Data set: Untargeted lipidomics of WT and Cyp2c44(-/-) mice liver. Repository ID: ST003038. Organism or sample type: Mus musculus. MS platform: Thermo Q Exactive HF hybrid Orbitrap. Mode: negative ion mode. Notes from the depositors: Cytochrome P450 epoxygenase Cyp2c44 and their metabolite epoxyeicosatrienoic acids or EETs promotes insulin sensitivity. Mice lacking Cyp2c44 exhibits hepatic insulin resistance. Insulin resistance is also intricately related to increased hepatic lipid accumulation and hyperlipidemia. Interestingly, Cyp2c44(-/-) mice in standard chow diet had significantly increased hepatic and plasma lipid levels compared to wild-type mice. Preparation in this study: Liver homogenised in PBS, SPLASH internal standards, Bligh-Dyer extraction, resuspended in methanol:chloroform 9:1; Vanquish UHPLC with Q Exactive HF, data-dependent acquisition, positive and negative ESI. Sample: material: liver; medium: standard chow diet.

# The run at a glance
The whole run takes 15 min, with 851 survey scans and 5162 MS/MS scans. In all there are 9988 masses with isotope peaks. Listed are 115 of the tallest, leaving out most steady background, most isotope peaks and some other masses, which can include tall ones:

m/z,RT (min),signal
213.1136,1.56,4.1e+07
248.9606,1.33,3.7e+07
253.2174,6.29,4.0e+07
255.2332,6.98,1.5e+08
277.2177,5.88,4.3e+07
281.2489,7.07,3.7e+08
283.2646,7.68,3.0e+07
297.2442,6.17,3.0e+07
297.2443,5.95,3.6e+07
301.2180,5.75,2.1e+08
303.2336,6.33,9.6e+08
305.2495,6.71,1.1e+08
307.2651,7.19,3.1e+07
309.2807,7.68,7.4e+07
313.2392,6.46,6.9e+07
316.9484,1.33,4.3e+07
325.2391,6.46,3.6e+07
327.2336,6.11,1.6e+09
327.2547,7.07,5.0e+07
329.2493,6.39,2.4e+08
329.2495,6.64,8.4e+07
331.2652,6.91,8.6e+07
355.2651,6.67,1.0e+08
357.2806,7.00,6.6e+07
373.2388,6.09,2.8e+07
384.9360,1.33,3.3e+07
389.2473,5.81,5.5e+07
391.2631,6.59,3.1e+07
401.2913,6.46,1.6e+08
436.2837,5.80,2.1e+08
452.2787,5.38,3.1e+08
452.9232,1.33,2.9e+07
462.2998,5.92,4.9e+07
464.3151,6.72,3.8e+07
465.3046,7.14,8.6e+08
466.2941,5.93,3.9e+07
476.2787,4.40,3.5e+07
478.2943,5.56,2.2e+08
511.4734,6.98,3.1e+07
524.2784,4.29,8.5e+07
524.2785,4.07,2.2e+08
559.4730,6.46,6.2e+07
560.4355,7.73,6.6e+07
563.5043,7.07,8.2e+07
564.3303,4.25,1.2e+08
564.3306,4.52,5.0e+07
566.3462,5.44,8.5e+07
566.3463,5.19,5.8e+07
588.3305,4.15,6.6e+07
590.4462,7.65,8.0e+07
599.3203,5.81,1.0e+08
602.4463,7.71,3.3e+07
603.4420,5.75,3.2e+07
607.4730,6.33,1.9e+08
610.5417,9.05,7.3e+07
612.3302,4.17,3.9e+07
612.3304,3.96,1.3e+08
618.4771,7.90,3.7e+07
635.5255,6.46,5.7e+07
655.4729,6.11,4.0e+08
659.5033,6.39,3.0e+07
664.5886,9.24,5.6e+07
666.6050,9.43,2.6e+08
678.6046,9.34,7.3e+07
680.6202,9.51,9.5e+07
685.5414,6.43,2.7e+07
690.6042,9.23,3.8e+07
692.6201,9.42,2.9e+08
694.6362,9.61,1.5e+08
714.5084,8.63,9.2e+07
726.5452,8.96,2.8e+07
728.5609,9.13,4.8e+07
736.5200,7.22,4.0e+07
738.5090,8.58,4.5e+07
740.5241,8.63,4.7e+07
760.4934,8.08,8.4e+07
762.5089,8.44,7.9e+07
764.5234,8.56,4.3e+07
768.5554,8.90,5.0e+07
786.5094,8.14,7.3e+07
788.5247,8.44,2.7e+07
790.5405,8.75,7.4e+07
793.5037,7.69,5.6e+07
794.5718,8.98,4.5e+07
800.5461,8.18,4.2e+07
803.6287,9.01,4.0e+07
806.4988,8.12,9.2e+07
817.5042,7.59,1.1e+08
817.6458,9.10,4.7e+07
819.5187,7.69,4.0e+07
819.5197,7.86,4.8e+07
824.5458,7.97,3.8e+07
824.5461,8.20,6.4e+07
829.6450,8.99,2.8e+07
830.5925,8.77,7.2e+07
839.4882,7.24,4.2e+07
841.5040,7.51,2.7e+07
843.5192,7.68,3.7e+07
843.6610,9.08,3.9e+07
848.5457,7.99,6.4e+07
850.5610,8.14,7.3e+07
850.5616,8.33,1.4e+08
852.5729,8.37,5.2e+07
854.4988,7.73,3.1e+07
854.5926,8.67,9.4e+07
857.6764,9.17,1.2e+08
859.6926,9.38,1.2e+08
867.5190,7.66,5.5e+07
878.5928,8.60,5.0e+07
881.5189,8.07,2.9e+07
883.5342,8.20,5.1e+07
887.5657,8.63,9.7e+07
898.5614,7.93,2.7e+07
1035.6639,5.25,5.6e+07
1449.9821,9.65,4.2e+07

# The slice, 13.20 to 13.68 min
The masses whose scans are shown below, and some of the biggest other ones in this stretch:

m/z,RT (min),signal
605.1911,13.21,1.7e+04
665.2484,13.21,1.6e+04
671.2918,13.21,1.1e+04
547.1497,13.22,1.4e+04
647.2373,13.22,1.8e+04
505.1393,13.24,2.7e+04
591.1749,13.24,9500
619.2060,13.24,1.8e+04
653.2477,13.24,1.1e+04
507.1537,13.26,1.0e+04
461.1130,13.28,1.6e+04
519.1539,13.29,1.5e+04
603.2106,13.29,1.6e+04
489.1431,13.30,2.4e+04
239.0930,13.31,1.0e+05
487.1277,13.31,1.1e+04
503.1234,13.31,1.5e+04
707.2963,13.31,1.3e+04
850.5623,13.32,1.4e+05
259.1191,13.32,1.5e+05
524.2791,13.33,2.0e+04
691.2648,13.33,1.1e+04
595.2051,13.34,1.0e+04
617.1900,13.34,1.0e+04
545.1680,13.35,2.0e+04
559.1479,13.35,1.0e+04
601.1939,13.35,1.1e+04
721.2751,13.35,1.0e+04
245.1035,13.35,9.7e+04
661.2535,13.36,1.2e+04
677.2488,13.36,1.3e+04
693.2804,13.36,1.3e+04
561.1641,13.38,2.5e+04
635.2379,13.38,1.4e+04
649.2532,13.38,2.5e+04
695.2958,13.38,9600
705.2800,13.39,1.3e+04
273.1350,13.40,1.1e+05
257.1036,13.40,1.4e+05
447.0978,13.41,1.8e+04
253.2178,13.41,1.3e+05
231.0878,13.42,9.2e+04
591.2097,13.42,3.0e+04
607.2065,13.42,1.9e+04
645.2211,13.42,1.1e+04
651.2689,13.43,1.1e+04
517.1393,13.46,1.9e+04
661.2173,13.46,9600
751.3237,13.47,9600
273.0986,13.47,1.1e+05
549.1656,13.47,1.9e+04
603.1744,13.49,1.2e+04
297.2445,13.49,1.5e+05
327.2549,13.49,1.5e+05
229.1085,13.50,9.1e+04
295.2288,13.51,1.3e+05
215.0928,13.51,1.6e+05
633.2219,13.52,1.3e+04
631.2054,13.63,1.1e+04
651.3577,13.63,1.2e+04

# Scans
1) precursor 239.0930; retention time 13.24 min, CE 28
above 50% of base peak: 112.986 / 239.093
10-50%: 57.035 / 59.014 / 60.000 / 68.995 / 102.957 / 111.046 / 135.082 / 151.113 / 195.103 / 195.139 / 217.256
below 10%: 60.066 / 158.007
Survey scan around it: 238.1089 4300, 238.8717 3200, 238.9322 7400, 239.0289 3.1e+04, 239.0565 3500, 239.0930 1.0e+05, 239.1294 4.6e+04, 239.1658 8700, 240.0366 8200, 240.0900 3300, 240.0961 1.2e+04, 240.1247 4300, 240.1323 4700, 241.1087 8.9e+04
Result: Ion formula C12H15O5-; adduct and structure open. Another ion of the same compound would help confirm this. The spectrum may be mixed.

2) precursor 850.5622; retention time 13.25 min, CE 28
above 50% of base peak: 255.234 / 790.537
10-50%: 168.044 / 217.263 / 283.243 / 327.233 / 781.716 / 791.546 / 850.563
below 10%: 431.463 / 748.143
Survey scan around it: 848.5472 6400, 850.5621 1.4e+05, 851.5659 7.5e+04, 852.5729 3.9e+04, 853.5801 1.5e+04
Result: The fragments point to phosphatidylcholine: PC 16:0_22:6, C46H80NO8P, [M+HCOO]-.
Fragment ions: 168.044 C4H11NO4P-; 255.234 C16H31O2-; 283.243 C21H31-; 327.233 C22H31O2-; 431.463 C31H59-; 790.537 C45H77NO8P- (loss of C2H4O2); 791.546 C45H78NO8P-•; 850.563 precursor

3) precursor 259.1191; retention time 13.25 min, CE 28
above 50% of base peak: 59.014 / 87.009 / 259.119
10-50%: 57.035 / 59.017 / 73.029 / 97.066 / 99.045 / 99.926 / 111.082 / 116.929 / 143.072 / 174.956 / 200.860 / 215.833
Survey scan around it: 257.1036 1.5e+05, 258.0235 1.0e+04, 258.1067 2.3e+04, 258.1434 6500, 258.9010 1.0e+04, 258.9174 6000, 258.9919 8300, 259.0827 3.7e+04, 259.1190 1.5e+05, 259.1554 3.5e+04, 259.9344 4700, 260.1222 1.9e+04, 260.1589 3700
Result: Ion formula C12H19O6-; adduct and structure open. Estimated probability 0.96.
Fragment ions: 57.035 C3H5O-; 59.014 C2H3O2-; 73.029 C3H5O2-; 87.009 C3H3O3-; 97.066 C6H9O-; 99.045 C5H7O2-; 111.082 C7H11O-; 143.072 C7H11O3-; 259.119 precursor

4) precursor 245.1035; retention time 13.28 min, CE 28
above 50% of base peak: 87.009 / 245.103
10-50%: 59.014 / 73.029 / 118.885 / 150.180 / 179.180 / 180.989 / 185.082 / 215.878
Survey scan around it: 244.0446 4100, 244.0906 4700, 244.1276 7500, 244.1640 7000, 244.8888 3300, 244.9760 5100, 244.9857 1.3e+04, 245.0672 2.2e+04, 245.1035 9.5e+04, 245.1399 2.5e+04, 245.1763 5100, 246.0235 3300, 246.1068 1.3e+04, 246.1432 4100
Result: Ion formula C11H17O6-; adduct and structure open. Estimated probability 0.95.
Fragment ions: 59.014 C2H3O2-; 73.029 C3H5O2-; 87.009 C3H3O3-; 185.082 C9H13O4- (loss of C2H4O2); 245.103 precursor

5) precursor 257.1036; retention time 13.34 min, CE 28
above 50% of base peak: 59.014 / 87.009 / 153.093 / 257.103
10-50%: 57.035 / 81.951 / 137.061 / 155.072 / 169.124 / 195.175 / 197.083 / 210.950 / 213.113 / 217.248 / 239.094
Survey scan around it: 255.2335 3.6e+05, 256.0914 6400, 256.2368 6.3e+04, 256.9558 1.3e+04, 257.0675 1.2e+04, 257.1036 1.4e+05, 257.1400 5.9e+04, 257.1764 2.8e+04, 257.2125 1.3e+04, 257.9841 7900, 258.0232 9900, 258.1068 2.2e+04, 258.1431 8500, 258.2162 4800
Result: Ion formula C12H17O6-; adduct and structure open. Estimated probability 0.99.
Fragment ions: 57.035 C3H5O-; 59.014 C2H3O2-; 87.009 C3H3O3-; 137.061 C8H9O2-; 153.093 C9H13O2-; 155.072 C8H11O3-; 169.124 C10H17O2- (loss of C2O4); 197.083 C10H13O4- (loss of C2H4O2); 213.113 C11H17O4- (loss of CO2); 239.094 C12H15O5- (loss of H2O); 257.103 precursor

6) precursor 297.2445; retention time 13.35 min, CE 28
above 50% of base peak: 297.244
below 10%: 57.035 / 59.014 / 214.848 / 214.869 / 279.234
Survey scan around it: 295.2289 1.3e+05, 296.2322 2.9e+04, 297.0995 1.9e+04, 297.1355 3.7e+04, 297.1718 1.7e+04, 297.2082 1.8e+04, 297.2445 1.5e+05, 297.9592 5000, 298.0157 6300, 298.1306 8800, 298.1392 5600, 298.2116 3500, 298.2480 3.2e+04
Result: Ion formula C18H33O3-; adduct and structure open. Estimated probability 0.99. Likely class: Fatty Acyls.
Fragment ions: 57.035 C3H5O-; 59.014 C2H3O2-; 279.234 C18H31O2- (loss of H2O); 297.244 precursor

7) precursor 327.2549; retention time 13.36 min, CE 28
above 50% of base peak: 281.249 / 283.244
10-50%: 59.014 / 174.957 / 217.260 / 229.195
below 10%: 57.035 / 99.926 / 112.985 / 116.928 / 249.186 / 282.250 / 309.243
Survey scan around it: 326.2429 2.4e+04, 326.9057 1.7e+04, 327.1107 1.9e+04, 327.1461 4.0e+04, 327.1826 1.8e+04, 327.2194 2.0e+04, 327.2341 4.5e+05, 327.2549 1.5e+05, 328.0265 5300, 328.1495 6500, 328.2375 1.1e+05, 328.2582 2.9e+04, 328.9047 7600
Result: Ion formula probably C19H35O4-. Another ion of the same compound would help confirm this. Estimated probability 0.90. The spectrum may be mixed.
Fragment ions: 57.035 C3H5O-; 59.014 C2H3O2-; 249.186 C16H25O2-; 281.249 C18H33O2- (loss of CH2O2); 309.243 C19H33O3- (loss of H2O)

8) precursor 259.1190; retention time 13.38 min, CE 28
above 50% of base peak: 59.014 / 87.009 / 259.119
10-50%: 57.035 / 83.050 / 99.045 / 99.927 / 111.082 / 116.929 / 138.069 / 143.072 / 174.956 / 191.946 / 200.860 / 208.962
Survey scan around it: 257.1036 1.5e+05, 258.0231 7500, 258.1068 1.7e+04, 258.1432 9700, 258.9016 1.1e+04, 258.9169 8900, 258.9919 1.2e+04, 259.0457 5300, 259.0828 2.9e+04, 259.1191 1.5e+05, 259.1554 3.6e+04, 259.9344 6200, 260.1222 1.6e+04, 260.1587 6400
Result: Ion formula C12H19O6-; adduct and structure open. Estimated probability 0.96.
Fragment ions: 57.035 C3H5O-; 59.014 C2H3O2-; 83.050 C5H7O-; 87.009 C3H3O3-; 99.045 C5H7O2-; 111.082 C7H11O-; 138.069 C8H10O2-•; 143.072 C7H11O3-; 259.119 precursor

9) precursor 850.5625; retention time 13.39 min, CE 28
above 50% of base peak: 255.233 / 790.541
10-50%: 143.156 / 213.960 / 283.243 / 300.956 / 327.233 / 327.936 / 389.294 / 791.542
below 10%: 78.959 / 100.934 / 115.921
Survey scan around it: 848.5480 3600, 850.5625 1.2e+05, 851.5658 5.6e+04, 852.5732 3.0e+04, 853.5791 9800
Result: PC 16:0_22:6, C46H80NO8P, [M+HCOO]-; phosphatidylcholine by its class-specific fragments.
Fragment ions: 78.959 O3P-; 255.233 C16H31O2-; 283.243 C21H31-; 327.233 C22H31O2-; 389.294 C24H39NO3-•; 790.541 C45H77NO8P- (loss of C2H4O2)

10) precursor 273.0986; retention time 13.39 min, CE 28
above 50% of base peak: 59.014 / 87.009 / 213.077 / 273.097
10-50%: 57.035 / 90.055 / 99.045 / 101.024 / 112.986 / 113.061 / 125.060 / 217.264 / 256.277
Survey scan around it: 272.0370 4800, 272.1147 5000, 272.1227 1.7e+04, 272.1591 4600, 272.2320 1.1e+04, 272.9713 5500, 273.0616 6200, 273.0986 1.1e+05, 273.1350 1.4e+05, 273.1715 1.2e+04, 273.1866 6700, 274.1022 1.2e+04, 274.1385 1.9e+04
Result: Ion formula C12H17O7-; adduct and structure open. Estimated probability 0.99.
Fragment ions: 57.035 C3H5O-; 59.014 C2H3O2-; 87.009 C3H3O3-; 99.045 C5H7O2-; 101.024 C4H5O3-; 113.061 C6H9O2-; 125.060 C7H9O2-; 213.077 C10H13O5- (loss of C2H4O2); 273.097 precursor

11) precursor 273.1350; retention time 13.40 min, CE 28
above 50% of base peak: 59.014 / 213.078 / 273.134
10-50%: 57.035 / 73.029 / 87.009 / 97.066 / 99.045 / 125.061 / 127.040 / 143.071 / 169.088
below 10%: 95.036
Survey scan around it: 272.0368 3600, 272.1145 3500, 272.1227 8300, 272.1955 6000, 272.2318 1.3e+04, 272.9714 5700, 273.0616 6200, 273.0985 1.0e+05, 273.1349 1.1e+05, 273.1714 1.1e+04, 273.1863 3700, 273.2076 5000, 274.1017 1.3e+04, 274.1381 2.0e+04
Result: Ion formula C13H21O6-; adduct and structure open. Estimated probability 1.00.
Fragment ions: 57.035 C3H5O-; 59.014 C2H3O2-; 73.029 C3H5O2-; 87.009 C3H3O3-; 97.066 C6H9O-; 99.045 C5H7O2-; 125.061 C7H9O2-; 127.040 C6H7O3-; 143.071 C7H11O3-; 169.088 C9H13O3-; 213.078 C10H13O5- (loss of C3H8O); 273.134 precursor

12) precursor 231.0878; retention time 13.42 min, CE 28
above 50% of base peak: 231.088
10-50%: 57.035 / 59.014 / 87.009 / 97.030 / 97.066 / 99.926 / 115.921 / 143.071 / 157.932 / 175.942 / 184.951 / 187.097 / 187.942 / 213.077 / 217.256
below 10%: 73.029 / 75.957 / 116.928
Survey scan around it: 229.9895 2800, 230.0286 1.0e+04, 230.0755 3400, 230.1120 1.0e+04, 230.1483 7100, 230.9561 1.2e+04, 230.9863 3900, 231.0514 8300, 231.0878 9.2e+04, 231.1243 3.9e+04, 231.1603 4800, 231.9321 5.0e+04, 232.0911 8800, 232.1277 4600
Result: Ion formula C10H15O6-; adduct and structure open. Estimated probability 1.00.
Fragment ions: 57.035 C3H5O-; 59.014 C2H3O2-; 73.029 C3H5O2-; 87.009 C3H3O3-; 97.030 C5H5O2-; 97.066 C6H9O-; 143.071 C7H11O3- (loss of C3H4O3); 187.097 C9H15O4- (loss of CO2); 213.077 C10H13O5- (loss of H2O); 231.088 precursor

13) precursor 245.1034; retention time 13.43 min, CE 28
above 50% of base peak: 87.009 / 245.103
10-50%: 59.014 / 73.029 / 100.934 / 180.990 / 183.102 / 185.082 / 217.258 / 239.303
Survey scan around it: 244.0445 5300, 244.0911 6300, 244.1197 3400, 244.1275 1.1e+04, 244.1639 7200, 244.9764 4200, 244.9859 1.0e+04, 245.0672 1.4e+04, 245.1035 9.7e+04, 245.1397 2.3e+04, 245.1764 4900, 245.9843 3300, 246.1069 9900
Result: Ion formula C11H17O6-; adduct and structure open. Estimated probability 1.00.
Fragment ions: 59.014 C2H3O2-; 73.029 C3H5O2-; 87.009 C3H3O3-; 183.102 C10H15O3- (loss of CH2O3); 185.082 C9H13O4- (loss of C2H4O2); 245.103 precursor

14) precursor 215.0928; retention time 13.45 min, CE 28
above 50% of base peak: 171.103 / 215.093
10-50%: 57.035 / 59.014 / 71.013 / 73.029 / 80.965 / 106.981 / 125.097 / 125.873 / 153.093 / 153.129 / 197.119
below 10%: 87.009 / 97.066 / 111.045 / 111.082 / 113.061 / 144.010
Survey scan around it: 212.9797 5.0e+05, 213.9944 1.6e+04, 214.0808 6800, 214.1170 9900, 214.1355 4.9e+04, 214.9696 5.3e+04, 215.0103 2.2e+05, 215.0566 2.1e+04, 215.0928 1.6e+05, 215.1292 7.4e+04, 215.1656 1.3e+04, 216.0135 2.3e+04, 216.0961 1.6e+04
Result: Ion formula C10H15O5-; adduct and structure open. Estimated probability 1.00.
Fragment ions: 57.035 C3H5O-; 59.014 C2H3O2-; 71.013 C3H3O2-; 87.009 C3H3O3-; 97.066 C6H9O-; 111.045 C6H7O2-; 111.082 C7H11O-; 113.061 C6H9O2-; 125.097 C8H13O- (loss of C2H2O4); 153.093 C9H13O2- (loss of CH2O3); 171.103 C9H15O3- (loss of CO2); 215.093 precursor

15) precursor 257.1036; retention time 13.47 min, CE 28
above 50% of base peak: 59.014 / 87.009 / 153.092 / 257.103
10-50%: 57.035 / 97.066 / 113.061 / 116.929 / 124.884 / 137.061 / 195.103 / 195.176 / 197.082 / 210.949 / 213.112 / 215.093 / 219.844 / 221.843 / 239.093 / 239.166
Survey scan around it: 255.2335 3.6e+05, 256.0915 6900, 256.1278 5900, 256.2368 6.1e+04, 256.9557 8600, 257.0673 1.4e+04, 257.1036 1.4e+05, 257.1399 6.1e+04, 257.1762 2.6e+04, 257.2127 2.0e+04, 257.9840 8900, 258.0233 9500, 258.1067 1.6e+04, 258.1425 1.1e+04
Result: Ion formula C12H17O6-; adduct and structure open. Estimated probability 0.99.
Fragment ions: 57.035 C3H5O-; 59.014 C2H3O2-; 87.009 C3H3O3-; 97.066 C6H9O-; 113.061 C6H9O2-; 137.061 C8H9O2-; 153.092 C9H13O2-; 195.103 C11H15O3- (loss of CH2O3); 197.082 C10H13O4- (loss of C2H4O2); 215.093 C10H15O5- (loss of C2H2O); 239.093 C12H15O5- (loss of H2O); 257.103 precursor

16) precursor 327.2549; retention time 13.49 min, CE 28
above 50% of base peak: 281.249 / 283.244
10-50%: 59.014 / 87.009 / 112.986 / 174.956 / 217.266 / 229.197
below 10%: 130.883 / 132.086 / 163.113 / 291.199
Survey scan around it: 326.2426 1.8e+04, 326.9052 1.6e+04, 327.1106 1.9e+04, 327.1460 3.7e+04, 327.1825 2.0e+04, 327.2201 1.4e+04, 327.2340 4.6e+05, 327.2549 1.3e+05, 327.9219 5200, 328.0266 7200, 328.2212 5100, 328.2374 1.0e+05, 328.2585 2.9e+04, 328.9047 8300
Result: Ion formula C19H35O4-; adduct and structure open. Estimated probability 1.00.
Fragment ions: 59.014 C2H3O2-; 87.009 C3H3O3-; 163.113 C11H15O-; 229.197 C17H25-; 281.249 C18H33O2- (loss of CH2O2)

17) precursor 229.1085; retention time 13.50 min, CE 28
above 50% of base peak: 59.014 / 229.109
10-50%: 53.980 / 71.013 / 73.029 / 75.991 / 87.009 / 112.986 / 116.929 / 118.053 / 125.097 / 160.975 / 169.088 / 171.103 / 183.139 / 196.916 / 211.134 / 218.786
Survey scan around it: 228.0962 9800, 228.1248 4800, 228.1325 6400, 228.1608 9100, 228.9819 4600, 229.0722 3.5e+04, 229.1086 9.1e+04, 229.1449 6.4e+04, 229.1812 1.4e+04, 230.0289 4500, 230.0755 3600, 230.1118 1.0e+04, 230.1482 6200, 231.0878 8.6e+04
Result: Ion formula probably C11H17O5-. Estimated probability 0.83. The spectrum may be mixed.
Fragment ions: 59.014 C2H3O2-; 71.013 C3H3O2-; 73.029 C3H5O2-; 87.009 C3H3O3-; 125.097 C8H13O-; 169.088 C9H13O3- (loss of C2H4O2); 171.103 C9H15O3- (loss of C2H2O2); 229.109 precursor

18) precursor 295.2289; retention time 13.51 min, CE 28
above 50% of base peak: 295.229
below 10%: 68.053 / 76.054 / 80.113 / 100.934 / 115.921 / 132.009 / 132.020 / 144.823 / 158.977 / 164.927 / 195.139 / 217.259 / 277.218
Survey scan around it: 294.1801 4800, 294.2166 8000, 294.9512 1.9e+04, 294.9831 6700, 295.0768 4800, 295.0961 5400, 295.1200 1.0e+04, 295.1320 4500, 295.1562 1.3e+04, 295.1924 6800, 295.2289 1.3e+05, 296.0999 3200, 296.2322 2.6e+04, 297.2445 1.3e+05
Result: Ion formula probably C18H31O3-.

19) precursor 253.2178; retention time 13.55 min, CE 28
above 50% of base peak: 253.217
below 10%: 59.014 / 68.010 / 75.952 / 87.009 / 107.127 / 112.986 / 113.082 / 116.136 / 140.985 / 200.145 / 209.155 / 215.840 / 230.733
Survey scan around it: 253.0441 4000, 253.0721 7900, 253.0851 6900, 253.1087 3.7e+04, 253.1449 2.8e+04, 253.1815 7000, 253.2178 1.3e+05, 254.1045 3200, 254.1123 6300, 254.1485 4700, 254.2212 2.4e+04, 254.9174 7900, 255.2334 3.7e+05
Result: Ion formula C16H29O2-; adduct and structure open.

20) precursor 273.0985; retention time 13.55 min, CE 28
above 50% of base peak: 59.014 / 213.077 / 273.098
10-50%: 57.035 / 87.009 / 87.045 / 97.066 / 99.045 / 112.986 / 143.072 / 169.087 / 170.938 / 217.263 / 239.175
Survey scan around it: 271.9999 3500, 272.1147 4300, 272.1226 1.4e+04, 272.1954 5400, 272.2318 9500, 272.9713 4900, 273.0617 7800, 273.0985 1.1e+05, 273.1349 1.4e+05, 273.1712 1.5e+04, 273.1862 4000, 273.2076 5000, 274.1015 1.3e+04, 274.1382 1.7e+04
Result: Ion formula C12H17O7-; adduct and structure open. Estimated probability 0.99.
Fragment ions: 57.035 C3H5O-; 59.014 C2H3O2-; 87.009 C3H3O3-; 87.045 C4H7O2-; 97.066 C6H9O-; 99.045 C5H7O2-; 143.072 C7H11O3-; 169.087 C9H13O3-; 213.077 C10H13O5- (loss of C2H4O2); 273.098 precursor

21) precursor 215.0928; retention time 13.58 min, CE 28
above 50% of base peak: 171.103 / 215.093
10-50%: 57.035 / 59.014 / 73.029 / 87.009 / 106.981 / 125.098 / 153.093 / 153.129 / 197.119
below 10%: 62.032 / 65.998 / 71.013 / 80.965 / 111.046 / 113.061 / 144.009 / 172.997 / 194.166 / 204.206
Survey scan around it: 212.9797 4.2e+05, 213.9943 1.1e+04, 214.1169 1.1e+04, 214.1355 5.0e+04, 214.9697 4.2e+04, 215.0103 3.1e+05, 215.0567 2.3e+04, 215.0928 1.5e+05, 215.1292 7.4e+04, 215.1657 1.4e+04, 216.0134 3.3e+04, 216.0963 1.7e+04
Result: Ion formula C10H15O5-; adduct and structure open. Estimated probability 1.00.
Fragment ions: 57.035 C3H5O-; 59.014 C2H3O2-; 71.013 C3H3O2-; 73.029 C3H5O2-; 87.009 C3H3O3-; 111.046 C6H7O2-; 113.061 C6H9O2-; 125.098 C8H13O- (loss of C2H2O4); 153.093 C9H13O2- (loss of CH2O3); 171.103 C9H15O3- (loss of CO2); 215.093 precursor

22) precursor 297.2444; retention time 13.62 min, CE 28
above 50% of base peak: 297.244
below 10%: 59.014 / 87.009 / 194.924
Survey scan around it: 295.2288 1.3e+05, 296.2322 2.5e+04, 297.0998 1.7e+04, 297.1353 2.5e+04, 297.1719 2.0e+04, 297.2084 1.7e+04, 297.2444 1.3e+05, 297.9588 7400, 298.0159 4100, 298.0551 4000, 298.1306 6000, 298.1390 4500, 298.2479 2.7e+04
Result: Ion formula C18H33O3-; adduct and structure open. Estimated probability 0.92.
Fragment ions: 59.014 C2H3O2-; 87.009 C3H3O3-; 297.244 precursor

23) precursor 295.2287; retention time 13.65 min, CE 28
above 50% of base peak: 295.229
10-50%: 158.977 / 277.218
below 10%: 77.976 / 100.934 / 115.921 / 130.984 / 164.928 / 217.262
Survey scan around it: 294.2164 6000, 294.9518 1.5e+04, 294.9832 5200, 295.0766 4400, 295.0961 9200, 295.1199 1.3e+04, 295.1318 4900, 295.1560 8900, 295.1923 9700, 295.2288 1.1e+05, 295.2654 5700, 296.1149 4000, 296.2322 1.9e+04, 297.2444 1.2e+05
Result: Ion formula probably C18H31O3-.

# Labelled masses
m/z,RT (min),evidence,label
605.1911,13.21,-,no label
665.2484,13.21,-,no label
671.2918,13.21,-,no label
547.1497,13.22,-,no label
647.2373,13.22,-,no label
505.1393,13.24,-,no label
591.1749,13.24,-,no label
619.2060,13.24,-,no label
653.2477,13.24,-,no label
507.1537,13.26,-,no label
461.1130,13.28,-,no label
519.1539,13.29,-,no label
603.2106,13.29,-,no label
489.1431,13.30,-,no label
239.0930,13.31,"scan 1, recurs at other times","probably C12H15O5- (the spectrum may be mixed) (perhaps background, or a peak's tail)"
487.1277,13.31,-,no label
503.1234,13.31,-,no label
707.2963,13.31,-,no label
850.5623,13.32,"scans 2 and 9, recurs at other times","PC 16:0_22:6, C46H80NO8P [M+HCOO]- (perhaps background, or a peak's tail)"
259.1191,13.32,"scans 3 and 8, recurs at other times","C12H19O6- (perhaps background, or a peak's tail)"
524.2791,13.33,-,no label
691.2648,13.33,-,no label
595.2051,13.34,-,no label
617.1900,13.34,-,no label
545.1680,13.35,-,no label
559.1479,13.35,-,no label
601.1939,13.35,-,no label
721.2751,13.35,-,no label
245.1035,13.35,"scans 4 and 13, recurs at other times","C11H17O6- (perhaps background, or a peak's tail)"
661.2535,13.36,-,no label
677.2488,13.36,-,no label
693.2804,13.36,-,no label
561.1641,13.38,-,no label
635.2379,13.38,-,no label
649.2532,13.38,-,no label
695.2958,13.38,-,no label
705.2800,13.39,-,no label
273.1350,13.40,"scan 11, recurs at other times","C13H21O6- (perhaps background, or a peak's tail)"
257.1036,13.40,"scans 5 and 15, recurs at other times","C12H17O6- (perhaps background, or a peak's tail)"
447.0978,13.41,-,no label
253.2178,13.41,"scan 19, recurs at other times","probably C16H29O2- (perhaps background, or a peak's tail)"
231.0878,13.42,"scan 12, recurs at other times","C10H15O6- (perhaps background, or a peak's tail)"
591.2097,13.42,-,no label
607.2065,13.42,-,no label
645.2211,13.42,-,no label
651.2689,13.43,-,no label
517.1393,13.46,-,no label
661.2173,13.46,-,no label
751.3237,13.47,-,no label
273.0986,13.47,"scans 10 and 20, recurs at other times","C12H17O7- (perhaps background, or a peak's tail)"
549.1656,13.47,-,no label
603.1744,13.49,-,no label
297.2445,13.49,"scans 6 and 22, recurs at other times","C18H33O3- (perhaps background, or a peak's tail)"
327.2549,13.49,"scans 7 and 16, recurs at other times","tentatively C19H35O4- (the spectrum may be mixed) (perhaps background, or a peak's tail)"
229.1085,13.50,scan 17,tentatively C11H17O5- (the spectrum may be mixed)
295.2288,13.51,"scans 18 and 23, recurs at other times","tentatively C18H31O3- (perhaps background, or a peak's tail)"
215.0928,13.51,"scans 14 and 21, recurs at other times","C10H15O5- (perhaps background, or a peak's tail)"
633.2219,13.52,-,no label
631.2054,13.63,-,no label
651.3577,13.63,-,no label